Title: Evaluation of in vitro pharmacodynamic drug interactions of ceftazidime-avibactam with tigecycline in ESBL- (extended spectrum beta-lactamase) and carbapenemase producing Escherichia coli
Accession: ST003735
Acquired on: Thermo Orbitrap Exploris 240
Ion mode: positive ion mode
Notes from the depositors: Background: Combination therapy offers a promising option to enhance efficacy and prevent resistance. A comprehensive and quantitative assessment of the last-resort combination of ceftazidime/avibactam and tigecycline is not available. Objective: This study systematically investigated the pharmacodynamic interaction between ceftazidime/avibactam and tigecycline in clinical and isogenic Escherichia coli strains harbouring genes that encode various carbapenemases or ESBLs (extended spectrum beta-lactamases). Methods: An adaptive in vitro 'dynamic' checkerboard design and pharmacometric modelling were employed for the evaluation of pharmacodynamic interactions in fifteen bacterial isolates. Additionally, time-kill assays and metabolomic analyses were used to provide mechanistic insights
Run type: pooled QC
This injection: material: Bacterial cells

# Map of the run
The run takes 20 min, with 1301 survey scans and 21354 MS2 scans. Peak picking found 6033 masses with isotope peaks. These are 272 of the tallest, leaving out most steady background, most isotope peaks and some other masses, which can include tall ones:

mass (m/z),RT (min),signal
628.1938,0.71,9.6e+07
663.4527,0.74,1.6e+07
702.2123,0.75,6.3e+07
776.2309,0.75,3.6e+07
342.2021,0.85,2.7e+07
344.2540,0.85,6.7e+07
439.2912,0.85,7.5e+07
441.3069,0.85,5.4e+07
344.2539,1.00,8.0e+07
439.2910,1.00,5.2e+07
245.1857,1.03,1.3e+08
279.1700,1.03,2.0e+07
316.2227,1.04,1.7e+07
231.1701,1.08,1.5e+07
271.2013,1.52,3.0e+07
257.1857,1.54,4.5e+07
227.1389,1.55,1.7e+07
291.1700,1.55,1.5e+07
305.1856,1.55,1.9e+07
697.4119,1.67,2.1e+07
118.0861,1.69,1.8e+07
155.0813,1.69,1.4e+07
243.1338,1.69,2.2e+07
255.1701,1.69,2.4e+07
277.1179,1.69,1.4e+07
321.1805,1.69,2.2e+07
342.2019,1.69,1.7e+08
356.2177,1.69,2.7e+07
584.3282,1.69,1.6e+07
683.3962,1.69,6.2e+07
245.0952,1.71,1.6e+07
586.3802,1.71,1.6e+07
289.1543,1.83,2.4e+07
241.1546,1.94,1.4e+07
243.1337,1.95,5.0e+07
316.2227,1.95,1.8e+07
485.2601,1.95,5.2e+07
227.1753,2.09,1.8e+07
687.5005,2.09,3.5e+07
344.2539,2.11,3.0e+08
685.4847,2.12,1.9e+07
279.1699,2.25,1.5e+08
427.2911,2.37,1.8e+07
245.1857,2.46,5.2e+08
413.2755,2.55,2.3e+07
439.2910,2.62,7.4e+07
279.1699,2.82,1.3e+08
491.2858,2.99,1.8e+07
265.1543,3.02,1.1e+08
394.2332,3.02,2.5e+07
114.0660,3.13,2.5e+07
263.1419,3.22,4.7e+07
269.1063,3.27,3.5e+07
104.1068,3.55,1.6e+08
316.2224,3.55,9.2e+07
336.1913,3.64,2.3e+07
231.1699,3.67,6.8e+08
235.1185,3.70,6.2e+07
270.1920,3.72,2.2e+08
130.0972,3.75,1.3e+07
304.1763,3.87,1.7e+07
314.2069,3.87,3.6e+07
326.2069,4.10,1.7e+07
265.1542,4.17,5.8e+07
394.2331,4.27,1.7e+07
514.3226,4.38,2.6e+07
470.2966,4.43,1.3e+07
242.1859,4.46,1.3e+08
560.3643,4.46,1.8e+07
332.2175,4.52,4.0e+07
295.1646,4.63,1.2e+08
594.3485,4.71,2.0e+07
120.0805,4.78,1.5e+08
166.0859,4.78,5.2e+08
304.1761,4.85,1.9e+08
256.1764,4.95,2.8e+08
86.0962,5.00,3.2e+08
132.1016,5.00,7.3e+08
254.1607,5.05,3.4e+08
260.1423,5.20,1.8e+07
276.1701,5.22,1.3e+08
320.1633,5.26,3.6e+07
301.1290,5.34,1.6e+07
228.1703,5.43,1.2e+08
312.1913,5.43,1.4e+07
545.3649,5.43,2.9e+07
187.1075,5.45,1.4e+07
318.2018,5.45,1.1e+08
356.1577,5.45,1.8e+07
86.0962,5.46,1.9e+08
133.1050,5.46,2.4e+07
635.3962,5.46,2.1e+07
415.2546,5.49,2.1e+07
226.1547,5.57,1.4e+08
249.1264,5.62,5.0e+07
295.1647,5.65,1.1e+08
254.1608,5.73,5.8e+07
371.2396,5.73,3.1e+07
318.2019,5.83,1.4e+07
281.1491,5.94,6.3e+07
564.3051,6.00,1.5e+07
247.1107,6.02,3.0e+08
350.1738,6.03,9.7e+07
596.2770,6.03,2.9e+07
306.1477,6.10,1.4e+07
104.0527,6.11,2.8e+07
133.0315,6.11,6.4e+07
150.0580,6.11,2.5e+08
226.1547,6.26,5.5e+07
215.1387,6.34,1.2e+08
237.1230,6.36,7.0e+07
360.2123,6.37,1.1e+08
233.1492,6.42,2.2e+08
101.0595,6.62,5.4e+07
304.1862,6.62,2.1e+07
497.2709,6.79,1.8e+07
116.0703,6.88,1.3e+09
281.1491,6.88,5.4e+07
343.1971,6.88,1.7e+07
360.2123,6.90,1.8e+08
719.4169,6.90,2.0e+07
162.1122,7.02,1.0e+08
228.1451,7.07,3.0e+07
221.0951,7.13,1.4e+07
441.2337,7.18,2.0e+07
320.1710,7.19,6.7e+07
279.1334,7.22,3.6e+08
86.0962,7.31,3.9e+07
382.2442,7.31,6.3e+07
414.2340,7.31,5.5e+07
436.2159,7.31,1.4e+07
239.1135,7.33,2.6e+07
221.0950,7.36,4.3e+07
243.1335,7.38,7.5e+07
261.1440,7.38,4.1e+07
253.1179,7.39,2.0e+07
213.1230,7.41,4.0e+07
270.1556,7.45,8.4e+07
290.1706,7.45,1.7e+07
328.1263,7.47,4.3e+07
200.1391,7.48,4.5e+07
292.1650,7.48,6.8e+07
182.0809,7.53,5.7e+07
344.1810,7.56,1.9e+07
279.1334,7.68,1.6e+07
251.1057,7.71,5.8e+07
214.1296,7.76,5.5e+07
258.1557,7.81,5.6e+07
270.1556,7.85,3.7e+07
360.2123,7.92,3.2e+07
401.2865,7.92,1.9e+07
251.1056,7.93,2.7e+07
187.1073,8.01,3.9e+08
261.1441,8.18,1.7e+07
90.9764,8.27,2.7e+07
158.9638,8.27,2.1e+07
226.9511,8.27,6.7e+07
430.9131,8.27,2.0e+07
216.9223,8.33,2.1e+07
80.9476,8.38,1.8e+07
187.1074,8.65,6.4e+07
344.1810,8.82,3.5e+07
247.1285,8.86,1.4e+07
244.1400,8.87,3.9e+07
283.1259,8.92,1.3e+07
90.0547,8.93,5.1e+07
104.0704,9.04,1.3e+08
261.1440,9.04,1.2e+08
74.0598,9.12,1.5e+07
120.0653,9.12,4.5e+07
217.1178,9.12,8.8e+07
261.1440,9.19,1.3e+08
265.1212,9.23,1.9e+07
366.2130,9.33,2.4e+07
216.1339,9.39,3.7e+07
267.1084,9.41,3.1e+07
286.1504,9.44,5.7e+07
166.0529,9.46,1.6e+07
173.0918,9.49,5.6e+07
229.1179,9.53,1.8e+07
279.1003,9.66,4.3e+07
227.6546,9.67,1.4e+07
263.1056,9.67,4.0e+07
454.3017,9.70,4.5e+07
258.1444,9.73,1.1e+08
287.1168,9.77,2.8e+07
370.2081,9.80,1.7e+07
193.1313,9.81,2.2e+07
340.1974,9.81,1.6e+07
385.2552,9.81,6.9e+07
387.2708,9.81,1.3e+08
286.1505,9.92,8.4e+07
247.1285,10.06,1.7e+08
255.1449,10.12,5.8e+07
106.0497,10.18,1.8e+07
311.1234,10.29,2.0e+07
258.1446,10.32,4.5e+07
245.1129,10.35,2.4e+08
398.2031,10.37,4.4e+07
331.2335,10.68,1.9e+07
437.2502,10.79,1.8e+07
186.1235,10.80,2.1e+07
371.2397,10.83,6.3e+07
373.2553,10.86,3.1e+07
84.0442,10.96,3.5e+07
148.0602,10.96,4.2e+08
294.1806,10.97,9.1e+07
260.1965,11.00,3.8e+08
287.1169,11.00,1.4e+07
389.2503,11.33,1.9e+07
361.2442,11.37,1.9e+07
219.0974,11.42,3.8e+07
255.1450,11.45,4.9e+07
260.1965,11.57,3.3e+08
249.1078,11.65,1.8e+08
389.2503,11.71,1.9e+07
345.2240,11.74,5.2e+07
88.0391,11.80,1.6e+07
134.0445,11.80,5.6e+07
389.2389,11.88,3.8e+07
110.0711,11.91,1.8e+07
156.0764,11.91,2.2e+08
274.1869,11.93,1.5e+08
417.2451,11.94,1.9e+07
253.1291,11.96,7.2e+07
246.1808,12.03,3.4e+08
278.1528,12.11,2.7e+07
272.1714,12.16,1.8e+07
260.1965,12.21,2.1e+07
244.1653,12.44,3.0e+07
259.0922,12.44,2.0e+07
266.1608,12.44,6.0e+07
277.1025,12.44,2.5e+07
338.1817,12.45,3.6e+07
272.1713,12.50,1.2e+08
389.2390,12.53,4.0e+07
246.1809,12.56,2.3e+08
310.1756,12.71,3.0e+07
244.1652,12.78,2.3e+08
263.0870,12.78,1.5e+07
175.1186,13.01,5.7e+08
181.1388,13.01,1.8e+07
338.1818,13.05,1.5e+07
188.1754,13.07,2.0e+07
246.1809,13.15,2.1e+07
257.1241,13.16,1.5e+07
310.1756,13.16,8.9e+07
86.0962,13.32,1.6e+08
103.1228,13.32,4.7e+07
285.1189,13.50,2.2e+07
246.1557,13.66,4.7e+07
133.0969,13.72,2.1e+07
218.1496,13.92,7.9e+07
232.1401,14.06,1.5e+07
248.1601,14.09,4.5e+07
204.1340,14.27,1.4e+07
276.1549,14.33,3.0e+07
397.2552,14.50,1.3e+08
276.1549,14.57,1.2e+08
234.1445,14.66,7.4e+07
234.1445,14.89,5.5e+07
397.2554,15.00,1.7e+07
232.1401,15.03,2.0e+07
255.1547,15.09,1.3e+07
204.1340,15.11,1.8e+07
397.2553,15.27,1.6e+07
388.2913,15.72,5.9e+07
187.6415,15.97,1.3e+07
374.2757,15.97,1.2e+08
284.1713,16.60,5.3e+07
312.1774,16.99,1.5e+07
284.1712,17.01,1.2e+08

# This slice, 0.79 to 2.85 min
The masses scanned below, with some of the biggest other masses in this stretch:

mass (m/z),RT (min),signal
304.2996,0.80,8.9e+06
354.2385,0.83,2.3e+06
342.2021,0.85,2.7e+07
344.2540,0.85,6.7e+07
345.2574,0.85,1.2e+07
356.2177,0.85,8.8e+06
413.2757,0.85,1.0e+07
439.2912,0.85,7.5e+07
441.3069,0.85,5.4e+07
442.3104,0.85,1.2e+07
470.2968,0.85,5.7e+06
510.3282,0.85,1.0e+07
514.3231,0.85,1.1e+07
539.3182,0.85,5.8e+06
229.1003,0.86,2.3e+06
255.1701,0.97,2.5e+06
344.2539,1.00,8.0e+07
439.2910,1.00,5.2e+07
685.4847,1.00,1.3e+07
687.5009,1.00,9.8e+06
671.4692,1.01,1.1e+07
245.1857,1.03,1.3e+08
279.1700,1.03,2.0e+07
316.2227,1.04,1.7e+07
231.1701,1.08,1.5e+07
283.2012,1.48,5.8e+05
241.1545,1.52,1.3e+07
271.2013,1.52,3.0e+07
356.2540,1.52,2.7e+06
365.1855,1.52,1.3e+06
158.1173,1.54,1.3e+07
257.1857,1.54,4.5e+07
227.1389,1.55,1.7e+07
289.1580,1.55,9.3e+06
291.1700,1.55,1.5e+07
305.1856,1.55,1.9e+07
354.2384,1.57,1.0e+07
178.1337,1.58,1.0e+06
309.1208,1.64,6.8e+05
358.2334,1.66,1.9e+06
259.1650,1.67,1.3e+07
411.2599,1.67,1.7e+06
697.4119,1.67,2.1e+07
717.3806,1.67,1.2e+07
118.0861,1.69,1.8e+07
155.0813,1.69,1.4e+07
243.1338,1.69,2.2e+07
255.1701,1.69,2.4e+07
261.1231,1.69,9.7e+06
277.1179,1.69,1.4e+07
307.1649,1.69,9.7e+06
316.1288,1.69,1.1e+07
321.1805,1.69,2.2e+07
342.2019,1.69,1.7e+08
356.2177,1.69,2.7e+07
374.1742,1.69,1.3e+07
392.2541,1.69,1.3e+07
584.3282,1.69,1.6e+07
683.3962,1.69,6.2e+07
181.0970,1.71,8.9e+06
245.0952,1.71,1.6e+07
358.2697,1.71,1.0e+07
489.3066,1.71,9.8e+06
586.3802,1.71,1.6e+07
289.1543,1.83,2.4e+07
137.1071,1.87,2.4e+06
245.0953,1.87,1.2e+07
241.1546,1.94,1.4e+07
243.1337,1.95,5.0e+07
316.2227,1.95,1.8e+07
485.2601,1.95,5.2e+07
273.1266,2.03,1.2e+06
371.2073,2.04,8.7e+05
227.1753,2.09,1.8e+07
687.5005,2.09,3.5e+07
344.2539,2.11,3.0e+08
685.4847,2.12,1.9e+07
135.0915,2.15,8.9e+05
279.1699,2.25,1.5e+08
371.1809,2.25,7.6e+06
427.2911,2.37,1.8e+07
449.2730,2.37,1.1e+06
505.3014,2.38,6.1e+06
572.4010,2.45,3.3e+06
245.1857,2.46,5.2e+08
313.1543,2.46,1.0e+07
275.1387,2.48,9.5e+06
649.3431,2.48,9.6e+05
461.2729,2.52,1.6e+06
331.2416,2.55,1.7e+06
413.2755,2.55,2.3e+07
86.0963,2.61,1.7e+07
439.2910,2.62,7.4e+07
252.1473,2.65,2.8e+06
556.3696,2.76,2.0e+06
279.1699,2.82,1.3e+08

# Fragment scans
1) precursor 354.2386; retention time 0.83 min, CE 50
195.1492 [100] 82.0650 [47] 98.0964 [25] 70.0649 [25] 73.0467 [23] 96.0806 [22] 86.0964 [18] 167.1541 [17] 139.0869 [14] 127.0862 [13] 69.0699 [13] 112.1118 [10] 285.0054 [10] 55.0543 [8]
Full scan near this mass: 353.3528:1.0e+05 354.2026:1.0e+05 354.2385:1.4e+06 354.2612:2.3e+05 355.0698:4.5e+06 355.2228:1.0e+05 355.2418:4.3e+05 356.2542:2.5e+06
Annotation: Likely formula C18H31N3O4 ([M+H]+, ion C18H32N3O4+). Estimated probability 0.81. Likely class: Carboxylic acids and derivatives.
Peak formulas, by exact mass: 55.0543 = C4H7+ | 69.0699 = C5H9+ | 70.0649 = C4H8N+ | 82.0650 = C5H8N+ | 86.0964 = C5H12N+ | 96.0806 = C6H10N+ | 98.0964 = C6H12N+ | 112.1118 = C7H14N+ | 127.0862 = C6H11N2O+ | 139.0869 = C7H11N2O+ | 167.1541 = C10H19N2+ | 195.1492 = C11H19N2O+

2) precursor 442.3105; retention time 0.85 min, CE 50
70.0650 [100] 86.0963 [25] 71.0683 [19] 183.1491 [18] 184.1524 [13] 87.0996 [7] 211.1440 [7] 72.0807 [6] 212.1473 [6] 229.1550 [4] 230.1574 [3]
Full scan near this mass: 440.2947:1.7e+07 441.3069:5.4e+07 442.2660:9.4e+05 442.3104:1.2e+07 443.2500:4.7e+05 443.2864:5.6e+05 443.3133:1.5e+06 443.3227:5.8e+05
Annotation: Best ion formula, uncertain: C22H41N4O5+. What was isolated is the M+1 isotope of that ion. Estimated probability 0.70.

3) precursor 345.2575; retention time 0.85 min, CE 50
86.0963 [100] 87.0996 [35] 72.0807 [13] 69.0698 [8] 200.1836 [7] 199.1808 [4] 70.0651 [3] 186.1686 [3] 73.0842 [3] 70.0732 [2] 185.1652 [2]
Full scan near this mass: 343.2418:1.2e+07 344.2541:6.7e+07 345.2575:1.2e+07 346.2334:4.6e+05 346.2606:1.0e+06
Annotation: Tentatively Leu-Ile-Val, CCC(C)C(NC(=O)C(N)CC(C)C)C(=O)NC(C(=O)O)C(C)C or a related isomer (C17H33N3O4, [M+H]+). What was isolated is the M+1 isotope of that ion. Estimated probability 0.51.

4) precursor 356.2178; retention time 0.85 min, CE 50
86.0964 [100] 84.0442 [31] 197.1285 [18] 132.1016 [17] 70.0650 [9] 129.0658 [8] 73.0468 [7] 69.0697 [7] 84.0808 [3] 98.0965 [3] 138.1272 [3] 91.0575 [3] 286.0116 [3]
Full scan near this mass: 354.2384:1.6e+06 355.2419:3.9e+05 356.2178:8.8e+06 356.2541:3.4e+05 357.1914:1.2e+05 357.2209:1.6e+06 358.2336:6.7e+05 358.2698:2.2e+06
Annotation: Likely formula C17H29N3O5 ([M+H]+, ion C17H30N3O5+). Estimated probability 0.84.
Peak formulas, by exact mass: 69.0697 = C5H9+ | 70.0650 = C4H8N+ | 84.0442 = C4H6NO+ | 86.0964 = C5H12N+ | 129.0658 = C5H9N2O2+ | 132.1016 = C6H14NO2+ | 197.1285 = C10H17N2O2+

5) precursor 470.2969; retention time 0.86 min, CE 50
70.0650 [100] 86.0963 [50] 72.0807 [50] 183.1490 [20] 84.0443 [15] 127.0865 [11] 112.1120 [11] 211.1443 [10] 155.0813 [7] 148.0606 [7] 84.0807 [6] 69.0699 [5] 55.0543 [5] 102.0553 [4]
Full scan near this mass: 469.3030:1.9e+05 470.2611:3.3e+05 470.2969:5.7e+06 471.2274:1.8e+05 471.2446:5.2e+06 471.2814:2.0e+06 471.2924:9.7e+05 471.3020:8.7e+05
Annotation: Best ion formula, uncertain: C22H40N5O6+. Estimated probability 0.53.
Peak formulas, by exact mass: 55.0543 = C4H7+ | 69.0699 = C5H9+ | 70.0650 = C4H8N+ | 72.0807 = C4H10N+ | 84.0443 = C4H6NO+ | 84.0807 = C5H10N+ | 86.0963 = C5H12N+ | 112.1120 = C7H14N+ | 127.0865 = C6H11N2O+ | 148.0606 = C5H10NO4+ | 155.0813 = C7H11N2O2+ | 183.1490 = C10H19N2O+ | 211.1443 = C11H19N2O2+

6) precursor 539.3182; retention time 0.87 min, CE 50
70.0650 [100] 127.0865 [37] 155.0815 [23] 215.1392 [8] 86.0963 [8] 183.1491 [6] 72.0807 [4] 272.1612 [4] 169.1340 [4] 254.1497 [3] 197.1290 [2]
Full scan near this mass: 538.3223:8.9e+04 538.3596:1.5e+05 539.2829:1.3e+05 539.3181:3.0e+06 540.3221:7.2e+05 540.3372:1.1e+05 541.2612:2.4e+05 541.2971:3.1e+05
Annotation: Tentatively CCC(C)C(NC(=O)C1CCCN1C(=O)CN)C(=O)NCC(=O)N1CCCC1C(=O)NC(C(=O)O)C(C)C or a related isomer (C25H42N6O7, [M+H]+). Estimated probability 0.52. Likely class: Polypeptides.
Peak formulas, by exact mass: 70.0650 = C4H8N+ | 72.0807 = C4H10N+ | 86.0963 = C5H12N+ | 127.0865 = C6H11N2O+ | 155.0815 = C7H11N2O2+ | 183.1491 = C10H19N2O+ | 215.1392 = C10H19N2O3+
Chance of each structure for C25H42N6O7 [M+H]+: CCC(C)C(NC(=O)C1CCCN1C(=O)CN)C(=O)NCC(=O)N1CCCC1C(=O)NC(C(=O)O)C(C)C (18%) | CC(C)CC(NC(=O)C1CCCN1C(=O)CN)C(=O)NCC(=O)N1CCCC1C(=O)NC(C(=O)O)C(C)C (in silico) (5%) | other (77%)

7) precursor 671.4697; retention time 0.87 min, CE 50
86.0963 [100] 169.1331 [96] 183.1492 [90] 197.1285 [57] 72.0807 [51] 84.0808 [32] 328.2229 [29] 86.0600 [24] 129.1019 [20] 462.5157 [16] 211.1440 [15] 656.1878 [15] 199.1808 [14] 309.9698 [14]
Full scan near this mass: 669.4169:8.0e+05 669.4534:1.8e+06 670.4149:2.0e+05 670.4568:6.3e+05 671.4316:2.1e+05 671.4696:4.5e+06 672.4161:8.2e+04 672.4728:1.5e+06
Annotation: Candidate ion formulas, none certain: C33H63N6O8+, score 0.85. The first would be C33H62N6O8 as [M+H]+. Under C33H63N6O8+: assigned ions: 328.2229 C16H30N3O4+, 211.1440 C11H19N2O2+, 199.1808 C11H23N2O+, 197.1285 C10H17N2O2+, 183.1492 C10H19N2O+, 169.1331 C9H17N2O+, 129.1019 C6H13N2O+, 86.0963 C5H12N+, 86.0600 C4H8NO+, 84.0808 C5H10N+, 72.0807 C4H10N+.

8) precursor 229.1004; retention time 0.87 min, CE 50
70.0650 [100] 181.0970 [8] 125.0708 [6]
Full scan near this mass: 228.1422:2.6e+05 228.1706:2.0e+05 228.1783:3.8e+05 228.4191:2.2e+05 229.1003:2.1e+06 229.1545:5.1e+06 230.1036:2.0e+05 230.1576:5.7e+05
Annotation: Likely formula C10H16N2O2S ([M+H]+, ion C10H17N2O2S+). Estimated probability 0.96. Likely class: Carboxylic acids and derivatives.
Peak formulas, by exact mass: 70.0650 = C4H8N+ | 125.0708 = C6H9N2O+ | 181.0970 = C9H13N2O2+
Chance of each structure for C10H16N2O2S [M+H]+: cyclo(methionylpropyl), CSCCC1NC(=O)C2CCCN2C1=O (49%) | other (51%)

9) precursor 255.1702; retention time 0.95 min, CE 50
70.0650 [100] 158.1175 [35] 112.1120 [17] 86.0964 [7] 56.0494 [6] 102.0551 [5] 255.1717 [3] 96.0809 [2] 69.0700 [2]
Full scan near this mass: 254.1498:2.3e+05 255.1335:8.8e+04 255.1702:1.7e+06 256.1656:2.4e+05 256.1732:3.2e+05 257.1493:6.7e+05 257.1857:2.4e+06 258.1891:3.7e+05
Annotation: Likely formula C13H22N2O3 ([M+H]+, ion C13H23N2O3+). Estimated probability 0.77. Likely class: Carboxylic acids and derivatives.
Peak formulas, by exact mass: 56.0494 = C3H6N+ | 70.0650 = C4H8N+ | 86.0964 = C5H12N+ | 102.0551 = C4H8NO2+ | 112.1120 = C7H14N+ | 158.1175 = C8H16NO2+ | 255.1717 = C13H23N2O3+ precursor

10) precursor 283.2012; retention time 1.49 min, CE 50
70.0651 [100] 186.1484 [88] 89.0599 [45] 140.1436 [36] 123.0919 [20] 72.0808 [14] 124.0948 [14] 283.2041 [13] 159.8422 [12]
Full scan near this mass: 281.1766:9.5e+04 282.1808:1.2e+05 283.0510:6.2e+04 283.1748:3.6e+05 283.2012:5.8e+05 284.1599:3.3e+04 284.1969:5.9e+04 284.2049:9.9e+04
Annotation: Likely formula C15H26N2O3 ([M+H]+, ion C15H27N2O3+). Estimated probability 0.76. Likely class: Carboxylic acids and derivatives.
Peak formulas, by exact mass: 70.0651 = C4H8N+ | 72.0808 = C4H10N+ | 123.0919 = C7H11N2+ | 140.1436 = C9H18N+ | 186.1484 = C10H20NO2+ | 283.2041 = C15H27N2O3+ precursor

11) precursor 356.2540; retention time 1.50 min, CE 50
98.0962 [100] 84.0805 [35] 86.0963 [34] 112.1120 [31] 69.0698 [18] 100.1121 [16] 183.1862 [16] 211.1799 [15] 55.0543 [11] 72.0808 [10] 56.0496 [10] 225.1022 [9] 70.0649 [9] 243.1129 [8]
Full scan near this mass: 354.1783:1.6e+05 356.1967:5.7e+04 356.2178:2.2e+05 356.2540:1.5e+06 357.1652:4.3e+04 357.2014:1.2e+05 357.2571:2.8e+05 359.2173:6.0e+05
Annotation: Likely formula C18H33N3O4 ([M+H]+, ion C18H34N3O4+). Estimated probability 0.87. Likely class: Carboxylic acids and derivatives.
Peak formulas, by exact mass: 55.0543 = C4H7+ | 56.0496 = C3H6N+ | 69.0698 = C5H9+ | 70.0649 = C4H8N+ | 72.0808 = C4H10N+ | 84.0805 = C5H10N+ | 86.0963 = C5H12N+ | 98.0962 = C6H12N+ | 100.1121 = C6H14N+ | 112.1120 = C7H14N+ | 183.1862 = C11H23N2+ | 211.1799 = C12H23N2O+

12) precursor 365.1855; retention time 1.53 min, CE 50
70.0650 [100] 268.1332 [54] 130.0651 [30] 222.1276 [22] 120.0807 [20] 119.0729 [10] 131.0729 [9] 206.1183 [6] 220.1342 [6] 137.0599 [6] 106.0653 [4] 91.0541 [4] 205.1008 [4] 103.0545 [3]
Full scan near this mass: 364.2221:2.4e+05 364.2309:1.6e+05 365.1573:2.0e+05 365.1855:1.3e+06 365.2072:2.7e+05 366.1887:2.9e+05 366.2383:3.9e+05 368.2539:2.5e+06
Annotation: Likely formula C22H24N2O3 ([M+H]+, ion C22H25N2O3+). Estimated probability 0.76. Likely class: Carboxylic acids and derivatives.
Peak formulas, by exact mass: 70.0650 = C4H8N+ | 91.0541 = C7H7+ | 106.0653 = C7H8N+ | 120.0807 = C8H10N+ | 130.0651 = C9H8N+ | 137.0599 = C8H9O2+ | 205.1008 = C16H13+ | 206.1183 = C12H16NO2+ | 222.1276 = C16H16N+ | 268.1332 = C17H18NO2+

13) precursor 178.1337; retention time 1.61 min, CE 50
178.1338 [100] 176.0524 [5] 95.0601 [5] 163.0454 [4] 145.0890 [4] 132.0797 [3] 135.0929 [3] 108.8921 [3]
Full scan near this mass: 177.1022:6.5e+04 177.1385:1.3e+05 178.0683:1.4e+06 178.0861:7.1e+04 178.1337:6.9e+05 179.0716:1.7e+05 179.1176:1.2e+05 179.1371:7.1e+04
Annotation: The ion is C10H16N3+. A better scan would help confirm this. The spectrum may be mixed.

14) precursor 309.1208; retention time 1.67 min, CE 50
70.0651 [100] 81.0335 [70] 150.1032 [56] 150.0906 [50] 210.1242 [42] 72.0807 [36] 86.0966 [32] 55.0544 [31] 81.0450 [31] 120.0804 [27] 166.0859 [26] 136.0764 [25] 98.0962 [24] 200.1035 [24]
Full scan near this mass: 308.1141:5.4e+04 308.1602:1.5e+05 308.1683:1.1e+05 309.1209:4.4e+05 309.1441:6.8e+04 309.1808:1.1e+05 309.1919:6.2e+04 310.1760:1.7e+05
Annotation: Likely formula C13H22N2O4 ([M+K]+, ion C13H22KN2O4+). Estimated probability 0.92. Likely class: Carboxylic acids and derivatives. Another ion of the same compound would help confirm this.
Peak formulas, by exact mass: 55.0544 = C4H7+ | 70.0651 = C4H8N+ | 72.0807 = C4H10N+ | 81.0335 = C5H5O+ | 81.0450 = C4H5N2+ | 86.0966 = C5H12N+ | 98.0962 = C6H12N+ | 120.0804 = C8H10N+ | 136.0764 = C8H10NO+ | 150.0906 = C9H12NO+ | 150.1032 = C10H14O+• | 166.0859 = C9H12NO2+ | 200.1035 = C8H19KNO2+ | 210.1242 = C12H18O3+•

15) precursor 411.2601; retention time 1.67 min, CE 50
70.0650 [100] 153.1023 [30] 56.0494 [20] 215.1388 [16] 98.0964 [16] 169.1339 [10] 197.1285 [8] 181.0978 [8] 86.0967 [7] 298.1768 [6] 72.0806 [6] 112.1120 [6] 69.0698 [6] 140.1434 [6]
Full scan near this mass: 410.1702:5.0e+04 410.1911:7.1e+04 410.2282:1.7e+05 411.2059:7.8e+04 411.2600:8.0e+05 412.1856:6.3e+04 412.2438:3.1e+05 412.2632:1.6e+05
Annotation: Likely formula C20H34N4O5 ([M+H]+, ion C20H35N4O5+). Estimated probability 0.95.
Peak formulas, by exact mass: 56.0494 = C3H6N+ | 69.0698 = C5H9+ | 70.0650 = C4H8N+ | 72.0806 = C4H10N+ | 86.0967 = C5H12N+ | 98.0964 = C6H12N+ | 112.1120 = C7H14N+ | 140.1434 = C9H18N+ | 153.1023 = C8H13N2O+ | 169.1339 = C9H17N2O+ | 181.0978 = C9H13N2O2+ | 197.1285 = C10H17N2O2+ | 215.1388 = C10H19N2O3+

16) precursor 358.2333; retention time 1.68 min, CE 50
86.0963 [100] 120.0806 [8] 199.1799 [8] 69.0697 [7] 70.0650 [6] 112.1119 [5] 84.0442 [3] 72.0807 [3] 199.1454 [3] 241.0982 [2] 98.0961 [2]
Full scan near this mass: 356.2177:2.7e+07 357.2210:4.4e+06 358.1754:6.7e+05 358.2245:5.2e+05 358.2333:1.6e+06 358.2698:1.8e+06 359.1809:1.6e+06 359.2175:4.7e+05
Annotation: Likely formula C17H31N3O5 ([M+H]+, ion C17H32N3O5+). Estimated probability 0.99.
Peak formulas, by exact mass: 69.0697 = C5H9+ | 70.0650 = C4H8N+ | 86.0963 = C5H12N+ | 112.1119 = C7H14N+ | 120.0806 = C8H10N+ | 199.1799 = C11H23N2O+

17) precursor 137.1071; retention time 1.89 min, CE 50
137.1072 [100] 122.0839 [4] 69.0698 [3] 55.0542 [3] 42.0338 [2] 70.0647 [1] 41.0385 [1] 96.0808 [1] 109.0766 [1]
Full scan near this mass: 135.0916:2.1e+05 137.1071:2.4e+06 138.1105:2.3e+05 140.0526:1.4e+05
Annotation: Tentatively 2,3,5,6-Tetramethylpyrazine, Cc1nc(C)c(C)nc1C (C8H12N2, [M+H]+). Estimated probability 0.52. Likely class: Diazines.
Peak formulas, by exact mass: 41.0385 = C3H5+ | 42.0338 = C2H4N+ | 55.0542 = C4H7+ | 69.0698 = C5H9+ | 70.0647 = C4H8N+ | 96.0808 = C6H10N+ | 109.0766 = C6H9N2+ | 122.0839 = C7H10N2+• | 137.1072 = C8H13N2+ precursor
Chance of each structure for C8H12N2 [M+H]+: 2,3,5,6-Tetramethylpyrazine, Cc1nc(C)c(C)nc1C (52%) | 5-Ethyl-2,3-dimethylpyrazine, CCc1cnc(C)c(C)n1 (17%) | 2-ethyl-3,5-dimethylpyrazine, CCc1ncc(C)nc1C (9%) | 3-Ethyl-2,5-dimethylpyrazine, CCc1nc(C)cnc1C (7%) | 5-ethyl-2,4-dimethylpyrimidine, CCc1cnc(C)nc1C (6%) | other (9%)

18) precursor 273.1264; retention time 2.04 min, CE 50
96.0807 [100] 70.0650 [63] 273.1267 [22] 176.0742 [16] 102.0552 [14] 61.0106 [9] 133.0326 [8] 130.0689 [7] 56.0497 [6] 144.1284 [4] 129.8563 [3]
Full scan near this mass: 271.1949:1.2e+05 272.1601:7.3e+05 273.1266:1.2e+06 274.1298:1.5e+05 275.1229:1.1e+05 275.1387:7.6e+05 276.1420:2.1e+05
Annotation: Best ion formula, uncertain: C12H21N2O3S+. Estimated probability 0.68. Likely class: Carboxylic acids and derivatives.
Peak formulas, by exact mass: 56.0497 = C3H6N+ | 61.0106 = C2H5S+ | 70.0650 = C4H8N+ | 96.0807 = C6H10N+ | 102.0552 = C4H8NO2+ | 130.0689 = C6H12NS+ | 176.0742 = C7H14NO2S+ | 273.1267 = C12H21N2O3S+ precursor

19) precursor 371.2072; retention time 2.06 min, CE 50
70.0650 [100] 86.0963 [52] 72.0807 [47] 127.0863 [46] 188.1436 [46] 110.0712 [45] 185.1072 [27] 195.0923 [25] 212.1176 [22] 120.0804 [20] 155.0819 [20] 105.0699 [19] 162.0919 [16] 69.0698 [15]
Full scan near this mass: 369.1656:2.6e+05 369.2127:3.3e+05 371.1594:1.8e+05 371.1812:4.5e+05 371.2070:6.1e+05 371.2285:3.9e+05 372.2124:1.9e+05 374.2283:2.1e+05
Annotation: Candidate ion formulas, none certain: C20H27N4O3+, score 0.60. The first would be C20H26N4O3 as [M+H]+. Under C20H27N4O3+: fragments: 212.1176 C13H14N3+, 195.0923 C13H11N2+, 188.1436 C13H18N+, 185.1072 C12H13N2+, 162.0919 C10H12NO+, 155.0819 C7H11N2O2+, 127.0863 C6H11N2O+, 120.0804 C8H10N+, 110.0712 C5H8N3+, 105.0699 C8H9+, 86.0963 C5H12N+, 72.0807 C4H10N+, 70.0650 C4H8N+, 69.0698 C5H9+. The spectrum may be mixed.

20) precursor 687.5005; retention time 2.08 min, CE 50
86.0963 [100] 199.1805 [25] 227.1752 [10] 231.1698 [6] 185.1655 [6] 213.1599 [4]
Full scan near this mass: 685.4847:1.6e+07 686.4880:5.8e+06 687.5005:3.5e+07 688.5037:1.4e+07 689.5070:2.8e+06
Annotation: Best ion formula, uncertain: C34H67N6O8+. Estimated probability 0.79.
Peak formulas, by exact mass: 86.0963 = C5H12N+ | 185.1655 = C10H21N2O+ | 199.1805 = C11H23N2O+ | 227.1752 = C12H23N2O2+ | 231.1698 = C11H23N2O3+
Chance of each structure for C17H33N3O4 [2M+H]+: Leu-Leu-Val, CC(C)CC(N)C(=O)NC(CC(C)C)C(=O)NC(C(=O)O)C(C)C (10%) | Leu-Ile-Val, CCC(C)C(NC(=O)C(N)CC(C)C)C(=O)NC(C(=O)O)C(C)C (3%) | Ile-Leu-Val, CCC(C)C(N)C(=O)NC(CC(C)C)C(=O)NC(C(=O)O)C(C)C (3%) | other (84%)

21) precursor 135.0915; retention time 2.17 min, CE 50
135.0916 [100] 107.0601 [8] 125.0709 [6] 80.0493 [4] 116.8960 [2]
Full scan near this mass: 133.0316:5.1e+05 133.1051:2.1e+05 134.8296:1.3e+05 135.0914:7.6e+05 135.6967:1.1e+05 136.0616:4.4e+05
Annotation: The ion is C8H11N2+. Estimated probability 1.00.
Peak formulas, by exact mass: 80.0493 = C5H6N+ | 107.0601 = C6H7N2+ | 135.0916 = C8H11N2+ precursor

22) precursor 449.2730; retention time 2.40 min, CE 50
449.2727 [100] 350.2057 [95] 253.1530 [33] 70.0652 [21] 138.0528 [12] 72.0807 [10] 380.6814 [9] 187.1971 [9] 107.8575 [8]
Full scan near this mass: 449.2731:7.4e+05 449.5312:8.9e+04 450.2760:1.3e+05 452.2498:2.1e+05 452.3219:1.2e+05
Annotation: Likely formula C21H38N4O5 ([M+Na]+, ion C21H38N4NaO5+). Estimated probability 0.95.
Peak formulas, by exact mass: 70.0652 = C4H8N+ | 72.0807 = C4H10N+ | 138.0528 = C5H9NNaO2+ | 449.2727 = C21H38N4NaO5+ precursor
Chance of each structure for C21H38N4O5 [M+Na]+: CCC(C)C(NC(=O)C(N)C(C)C)C(=O)N1CCCC1C(=O)NC(C(=O)O)C(C)C (in silico) (6%) | CCC(C)C(N)C(=O)NC(C(=O)N1CCCC1C(=O)NC(C(=O)O)C(C)C)C(C)C (in silico) (4%) | CC(C)CC(NC(=O)C(N)C(C)C)C(=O)N1CCCC1C(=O)NC(C(=O)O)C(C)C (4%) | other (86%)

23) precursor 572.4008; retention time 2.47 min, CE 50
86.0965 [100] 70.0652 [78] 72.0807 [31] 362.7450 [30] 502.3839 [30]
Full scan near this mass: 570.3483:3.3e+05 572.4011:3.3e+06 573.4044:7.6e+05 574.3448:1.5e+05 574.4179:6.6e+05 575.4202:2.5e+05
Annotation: Best ion formula, uncertain: C28H54N5O7+. Estimated probability 0.60.
Peak formulas, by exact mass: 70.0652 = C4H8N+ | 72.0807 = C4H10N+ | 86.0965 = C5H12N+ | 502.3839 = C26H52N3O6+

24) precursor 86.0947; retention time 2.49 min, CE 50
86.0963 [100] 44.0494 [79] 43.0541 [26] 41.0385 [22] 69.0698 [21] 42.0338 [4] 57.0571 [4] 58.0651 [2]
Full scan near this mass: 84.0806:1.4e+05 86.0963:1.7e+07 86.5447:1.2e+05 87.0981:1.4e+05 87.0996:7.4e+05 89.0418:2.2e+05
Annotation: Likely formula C5H11N ([M+H]+, ion C5H12N+). Estimated probability 0.83.
Peak formulas, by exact mass: 41.0385 = C3H5+ | 42.0338 = C2H4N+ | 43.0541 = C3H7+ | 44.0494 = C2H6N+ | 69.0698 = C5H9+ | 86.0963 = C5H12N+ precursor
Chance of each structure for C5H11N [M+H]+: Piperidine, C1CCNCC1 (11%) | other (89%)

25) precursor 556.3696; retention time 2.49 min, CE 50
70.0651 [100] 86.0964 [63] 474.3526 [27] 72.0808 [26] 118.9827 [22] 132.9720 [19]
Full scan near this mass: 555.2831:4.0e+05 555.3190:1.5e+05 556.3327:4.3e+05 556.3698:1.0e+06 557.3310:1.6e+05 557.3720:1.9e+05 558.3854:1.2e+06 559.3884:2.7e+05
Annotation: Best ion formula, uncertain: C27H50N5O7+. A better scan would help confirm this. Estimated probability 0.79.
Peak formulas, by exact mass: 70.0651 = C4H8N+ | 72.0808 = C4H10N+ | 86.0964 = C5H12N+ | 474.3526 = C24H48N3O6+

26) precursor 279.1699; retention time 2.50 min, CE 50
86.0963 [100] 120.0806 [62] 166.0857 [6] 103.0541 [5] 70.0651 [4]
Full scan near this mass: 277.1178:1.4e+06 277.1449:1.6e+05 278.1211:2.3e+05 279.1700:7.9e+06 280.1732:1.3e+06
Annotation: Tentatively H-Leu-Phe-OH, CC(C)CC(N)C(=O)NC(Cc1ccccc1)C(=O)O or a related isomer (C15H22N2O3, [M+H]+). Estimated probability 0.53. Likely class: Carboxylic acids and derivatives.
Peak formulas, by exact mass: 86.0963 = C5H12N+ | 103.0541 = C8H7+ | 120.0806 = C8H10N+ | 166.0857 = C9H12NO2+

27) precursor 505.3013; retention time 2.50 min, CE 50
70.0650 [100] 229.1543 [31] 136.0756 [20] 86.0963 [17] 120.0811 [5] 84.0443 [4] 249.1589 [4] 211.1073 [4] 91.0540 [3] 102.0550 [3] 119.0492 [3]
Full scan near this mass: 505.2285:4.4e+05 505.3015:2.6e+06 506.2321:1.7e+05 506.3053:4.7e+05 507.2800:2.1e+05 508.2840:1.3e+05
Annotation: Tentatively CCC(C)C(NC(=O)C1CCCN1C(=O)C(NC(=O)C(N)Cc1ccc(O)cc1)C(C)CC)C(=O)O or a related isomer (C26H40N4O6, [M+H]+). Estimated probability 0.52.
Peak formulas, by exact mass: 70.0650 = C4H8N+ | 84.0443 = C4H6NO+ | 86.0963 = C5H12N+ | 120.0811 = C8H10N+ | 136.0756 = C8H10NO+ | 229.1543 = C11H21N2O3+

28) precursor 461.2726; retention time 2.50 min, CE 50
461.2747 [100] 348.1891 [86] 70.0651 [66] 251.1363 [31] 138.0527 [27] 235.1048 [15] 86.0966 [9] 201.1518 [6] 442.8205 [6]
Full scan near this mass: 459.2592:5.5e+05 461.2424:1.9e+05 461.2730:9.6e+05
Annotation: Likely formula C22H38N4O5 ([M+Na]+, ion C22H38N4NaO5+). Estimated probability 0.85.
Peak formulas, by exact mass: 70.0651 = C4H8N+ | 86.0966 = C5H12N+ | 138.0527 = C5H9NNaO2+ | 235.1048 = C10H16N2NaO3+ | 251.1363 = C11H20N2NaO3+ | 348.1891 = C16H27N3NaO4+ | 461.2747 = C22H38N4NaO5+ precursor
Chance of each structure for C22H38N4O5 [M+Na]+: CC(C)CC(N)C(=O)N1CCCC1C(=O)N1CCCC1C(=O)NC(CC(C)C)C(=O)O (5%) | CCC(C)C(N)C(=O)N1CCCC1C(=O)N1CCCC1C(=O)NC(C(=O)O)C(C)CC (in silico) (4%) | CCC(C)C(N)C(=O)N1CCCC1C(=O)N1CCCC1C(=O)NC(CC(C)C)C(=O)O (in silico) (4%) | other (87%)

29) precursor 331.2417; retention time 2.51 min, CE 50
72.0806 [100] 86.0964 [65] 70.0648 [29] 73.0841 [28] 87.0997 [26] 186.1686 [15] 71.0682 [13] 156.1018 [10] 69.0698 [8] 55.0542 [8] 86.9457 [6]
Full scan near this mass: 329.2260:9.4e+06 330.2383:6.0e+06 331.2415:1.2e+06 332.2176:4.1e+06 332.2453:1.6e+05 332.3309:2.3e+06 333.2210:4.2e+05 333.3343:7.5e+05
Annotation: Small ions: 156.1018 C8H14NO2+, 86.0964 C5H12N+, 72.0806 C4H10N+, 70.0648 C4H8N+, 69.0698 C5H9+, 55.0542 C4H7+. Possible markers: 86.0964 (leucine or isoleucine immonium), 70.0648 (proline immonium).

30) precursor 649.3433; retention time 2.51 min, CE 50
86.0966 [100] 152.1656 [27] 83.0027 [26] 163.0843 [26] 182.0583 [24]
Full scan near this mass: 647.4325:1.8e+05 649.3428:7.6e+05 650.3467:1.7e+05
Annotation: Best ion formula, uncertain: C32H49N4O10+. Another ion of the same compound would help confirm this. Estimated probability 0.87.
Peak formulas, by exact mass: 86.0966 = C5H12N+ | 182.0583 = C10H6N4+•

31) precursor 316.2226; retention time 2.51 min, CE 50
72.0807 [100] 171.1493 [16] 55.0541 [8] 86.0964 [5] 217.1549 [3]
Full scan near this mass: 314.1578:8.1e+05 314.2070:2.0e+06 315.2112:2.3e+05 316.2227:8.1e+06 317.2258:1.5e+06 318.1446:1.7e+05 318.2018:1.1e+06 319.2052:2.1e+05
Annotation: Likely CC(C)C(N)C(=O)NC(C(=O)NC(C(=O)O)C(C)C)C(C)C or a close isomer (C15H29N3O4, [M+H]+). Estimated probability 0.77. Likely class: Polypeptides.
Peak formulas, by exact mass: 55.0541 = C4H7+ | 72.0807 = C4H10N+ | 86.0964 = C5H12N+ | 171.1493 = C9H19N2O+

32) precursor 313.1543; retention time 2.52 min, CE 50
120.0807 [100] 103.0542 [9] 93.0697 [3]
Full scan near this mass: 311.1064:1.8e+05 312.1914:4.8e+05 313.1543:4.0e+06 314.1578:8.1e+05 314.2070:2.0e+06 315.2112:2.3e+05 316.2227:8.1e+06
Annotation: Likely Phe-Phe, NC(Cc1ccccc1)C(=O)NC(Cc1ccccc1)C(=O)O or a close isomer (C18H20N2O3, [M+H]+). Estimated probability 0.82. Likely class: Carboxylic acids and derivatives.
Peak formulas, by exact mass: 103.0542 = C8H7+ | 120.0807 = C8H10N+

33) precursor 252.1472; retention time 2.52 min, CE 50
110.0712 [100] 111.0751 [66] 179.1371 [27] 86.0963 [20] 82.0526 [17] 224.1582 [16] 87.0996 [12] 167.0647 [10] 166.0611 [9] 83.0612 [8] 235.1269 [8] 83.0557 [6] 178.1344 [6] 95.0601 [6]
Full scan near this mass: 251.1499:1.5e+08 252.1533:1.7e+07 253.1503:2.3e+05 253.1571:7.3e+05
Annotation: Small ions: 110.0712 C5H8N3+, 95.0601 C5H7N2+, 86.0963 C5H12N+. Possible markers: 110.0712 (histidine immonium), 86.0963 (leucine or isoleucine immonium). The spectrum may be mixed.

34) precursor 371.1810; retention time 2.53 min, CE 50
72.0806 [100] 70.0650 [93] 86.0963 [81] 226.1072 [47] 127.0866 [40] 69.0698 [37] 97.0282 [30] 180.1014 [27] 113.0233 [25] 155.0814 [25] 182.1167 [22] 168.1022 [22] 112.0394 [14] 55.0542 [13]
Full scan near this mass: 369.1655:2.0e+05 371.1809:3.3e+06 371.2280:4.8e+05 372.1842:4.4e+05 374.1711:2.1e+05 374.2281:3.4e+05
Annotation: Best ion formula, uncertain: C17H27N2O7+. Estimated probability 0.57.
Peak formulas, by exact mass: 55.0542 = C4H7+ | 69.0698 = C5H9+ | 70.0650 = C4H8N+ | 72.0806 = C4H10N+ | 86.0963 = C5H12N+ | 97.0282 = C5H5O2+ | 112.0394 = C5H6NO2+ | 113.0233 = C5H5O3+ | 127.0866 = C6H11N2O+ | 155.0814 = C7H11N2O2+ | 168.1022 = C9H14NO2+ | 180.1014 = C10H14NO2+ | 182.1167 = C10H16NO2+ | 226.1072 = C11H16NO4+

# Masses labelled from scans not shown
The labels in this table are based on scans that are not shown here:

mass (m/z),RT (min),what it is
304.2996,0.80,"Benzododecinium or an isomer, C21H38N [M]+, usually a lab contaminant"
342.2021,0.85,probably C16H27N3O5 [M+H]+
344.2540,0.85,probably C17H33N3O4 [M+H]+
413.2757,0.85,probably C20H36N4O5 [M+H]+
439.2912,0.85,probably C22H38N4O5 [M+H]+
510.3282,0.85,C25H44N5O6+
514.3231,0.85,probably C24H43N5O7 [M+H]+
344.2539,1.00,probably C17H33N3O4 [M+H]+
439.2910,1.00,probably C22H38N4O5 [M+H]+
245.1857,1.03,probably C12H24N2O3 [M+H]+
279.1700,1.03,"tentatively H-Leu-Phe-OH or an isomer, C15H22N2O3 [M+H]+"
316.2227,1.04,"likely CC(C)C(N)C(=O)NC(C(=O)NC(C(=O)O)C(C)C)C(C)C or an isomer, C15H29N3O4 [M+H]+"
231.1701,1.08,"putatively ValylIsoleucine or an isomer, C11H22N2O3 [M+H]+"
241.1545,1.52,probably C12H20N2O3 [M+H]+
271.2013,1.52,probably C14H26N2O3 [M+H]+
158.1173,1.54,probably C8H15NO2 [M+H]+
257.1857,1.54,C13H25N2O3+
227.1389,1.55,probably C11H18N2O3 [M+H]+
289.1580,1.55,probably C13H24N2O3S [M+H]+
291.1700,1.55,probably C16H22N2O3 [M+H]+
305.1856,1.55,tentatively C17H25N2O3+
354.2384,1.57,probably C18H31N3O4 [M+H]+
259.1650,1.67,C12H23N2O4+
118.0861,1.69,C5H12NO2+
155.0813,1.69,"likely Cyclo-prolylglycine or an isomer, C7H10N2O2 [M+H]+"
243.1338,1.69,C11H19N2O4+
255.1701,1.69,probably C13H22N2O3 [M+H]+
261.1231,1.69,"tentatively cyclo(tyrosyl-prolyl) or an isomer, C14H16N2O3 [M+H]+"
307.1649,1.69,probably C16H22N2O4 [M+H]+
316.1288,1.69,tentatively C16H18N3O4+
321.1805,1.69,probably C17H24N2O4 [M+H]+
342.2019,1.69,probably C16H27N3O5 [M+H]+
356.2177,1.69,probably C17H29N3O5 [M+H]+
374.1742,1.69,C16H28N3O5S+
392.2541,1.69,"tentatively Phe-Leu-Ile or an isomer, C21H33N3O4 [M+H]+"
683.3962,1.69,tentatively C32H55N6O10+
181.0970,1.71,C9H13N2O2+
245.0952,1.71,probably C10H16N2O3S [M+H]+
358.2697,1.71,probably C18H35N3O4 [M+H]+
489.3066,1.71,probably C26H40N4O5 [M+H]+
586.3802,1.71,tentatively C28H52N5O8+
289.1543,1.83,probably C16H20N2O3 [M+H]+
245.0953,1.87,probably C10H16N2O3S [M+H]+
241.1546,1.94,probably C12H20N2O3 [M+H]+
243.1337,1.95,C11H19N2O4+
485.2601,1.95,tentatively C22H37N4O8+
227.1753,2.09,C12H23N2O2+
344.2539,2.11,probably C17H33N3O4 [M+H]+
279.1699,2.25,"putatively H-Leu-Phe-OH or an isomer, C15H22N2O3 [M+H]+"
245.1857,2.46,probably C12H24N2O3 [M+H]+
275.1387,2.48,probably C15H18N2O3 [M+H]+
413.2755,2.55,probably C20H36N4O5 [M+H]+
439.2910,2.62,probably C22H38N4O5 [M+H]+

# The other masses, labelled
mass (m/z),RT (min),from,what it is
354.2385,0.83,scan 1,probably C18H31N3O4 [M+H]+
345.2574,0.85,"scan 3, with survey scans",probably an isotope peak of 344.2540
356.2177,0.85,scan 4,probably C17H29N3O5 [M+H]+
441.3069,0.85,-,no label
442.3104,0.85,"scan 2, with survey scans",probably an isotope peak of 441.3069
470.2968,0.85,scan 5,tentatively C22H40N5O6+
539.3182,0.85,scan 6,"tentatively CCC(C)C(NC(=O)C1CCCN1C(=O)CN)C(=O)NCC(=O)N1CCCC1C(=O)NC(C(=O)O)C(C)C or an isomer, C25H42N6O7 [M+H]+"
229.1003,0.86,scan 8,probably C10H16N2O2S [M+H]+
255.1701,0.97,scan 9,probably C13H22N2O3 [M+H]+
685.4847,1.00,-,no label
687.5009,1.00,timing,probably [2M+H]+ of the molecule that gives 344.2539 (C17H33N3O4)
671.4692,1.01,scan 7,no label
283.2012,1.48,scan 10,probably C15H26N2O3 [M+H]+
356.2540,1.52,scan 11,probably C18H33N3O4 [M+H]+
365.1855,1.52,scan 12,probably C22H24N2O3 [M+H]+
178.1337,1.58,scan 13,probably C10H16N3+ (the spectrum may be mixed)
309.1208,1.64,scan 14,probably C13H22N2O4 [M+K]+
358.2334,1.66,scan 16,probably C17H31N3O5 [M+H]+
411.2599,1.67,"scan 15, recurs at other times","probably C20H34N4O5 [M+H]+ (perhaps background, or a peak's tail)"
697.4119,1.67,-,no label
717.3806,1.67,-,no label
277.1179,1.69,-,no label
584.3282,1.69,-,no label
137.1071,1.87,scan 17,"tentatively 2,3,5,6-Tetramethylpyrazine, C8H12N2 [M+H]+"
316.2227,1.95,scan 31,"likely CC(C)C(N)C(=O)NC(C(=O)NC(C(=O)O)C(C)C)C(C)C or an isomer, C15H29N3O4 [M+H]+"
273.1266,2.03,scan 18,tentatively C12H21N2O3S+
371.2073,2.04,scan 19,no label
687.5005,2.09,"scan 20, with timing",probably [2M+H]+ of the molecule that gives 344.2539 (C17H33N3O4)
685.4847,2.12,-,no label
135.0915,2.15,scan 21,C8H11N2+
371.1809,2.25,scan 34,tentatively C17H27N2O7+
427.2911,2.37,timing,probably [M+H]+ of the molecule that gives 449.2730 (C21H38N4O5)
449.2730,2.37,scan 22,probably C21H38N4O5 [M+Na]+
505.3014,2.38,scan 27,"tentatively CCC(C)C(NC(=O)C1CCCN1C(=O)C(NC(=O)C(N)Cc1ccc(O)cc1)C(C)CC)C(=O)O or an isomer, C26H40N4O6 [M+H]+"
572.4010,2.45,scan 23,tentatively C28H54N5O7+
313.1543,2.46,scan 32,"likely Phe-Phe or an isomer, C18H20N2O3 [M+H]+"
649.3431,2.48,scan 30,tentatively C32H49N4O10+
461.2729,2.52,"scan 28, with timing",probably [M+Na]+ of the molecule that gives 439.2910 (C22H38N4O5)
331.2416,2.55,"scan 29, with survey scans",probably an isotope peak of 330.2383
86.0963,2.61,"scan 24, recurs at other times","probably C5H11N [M+H]+ (perhaps background, or a peak's tail)"
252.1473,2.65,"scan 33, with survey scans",probably an isotope peak of 251.1499
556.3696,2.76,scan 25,tentatively C27H50N5O7+
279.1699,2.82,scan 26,"tentatively H-Leu-Phe-OH or an isomer, C15H22N2O3 [M+H]+"

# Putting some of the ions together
- At 1.00 min, 2 masses probably come from one molecule, C17H33N3O4: 344.2539 [M+H]+ and 687.5009 [2M+H]+.
- At 2.11 min, 2 masses probably come from one molecule, C17H33N3O4: 344.2539 [M+H]+ and 687.5005 [2M+H]+.
- At 2.37 min, 2 masses probably come from one molecule, C21H38N4O5: 449.2730 [M+Na]+ and 427.2911 [M+H]+.
- At 2.62 min, 2 masses probably come from one molecule, C22H38N4O5: 439.2910 [M+H]+ and 461.2729 [M+Na]+.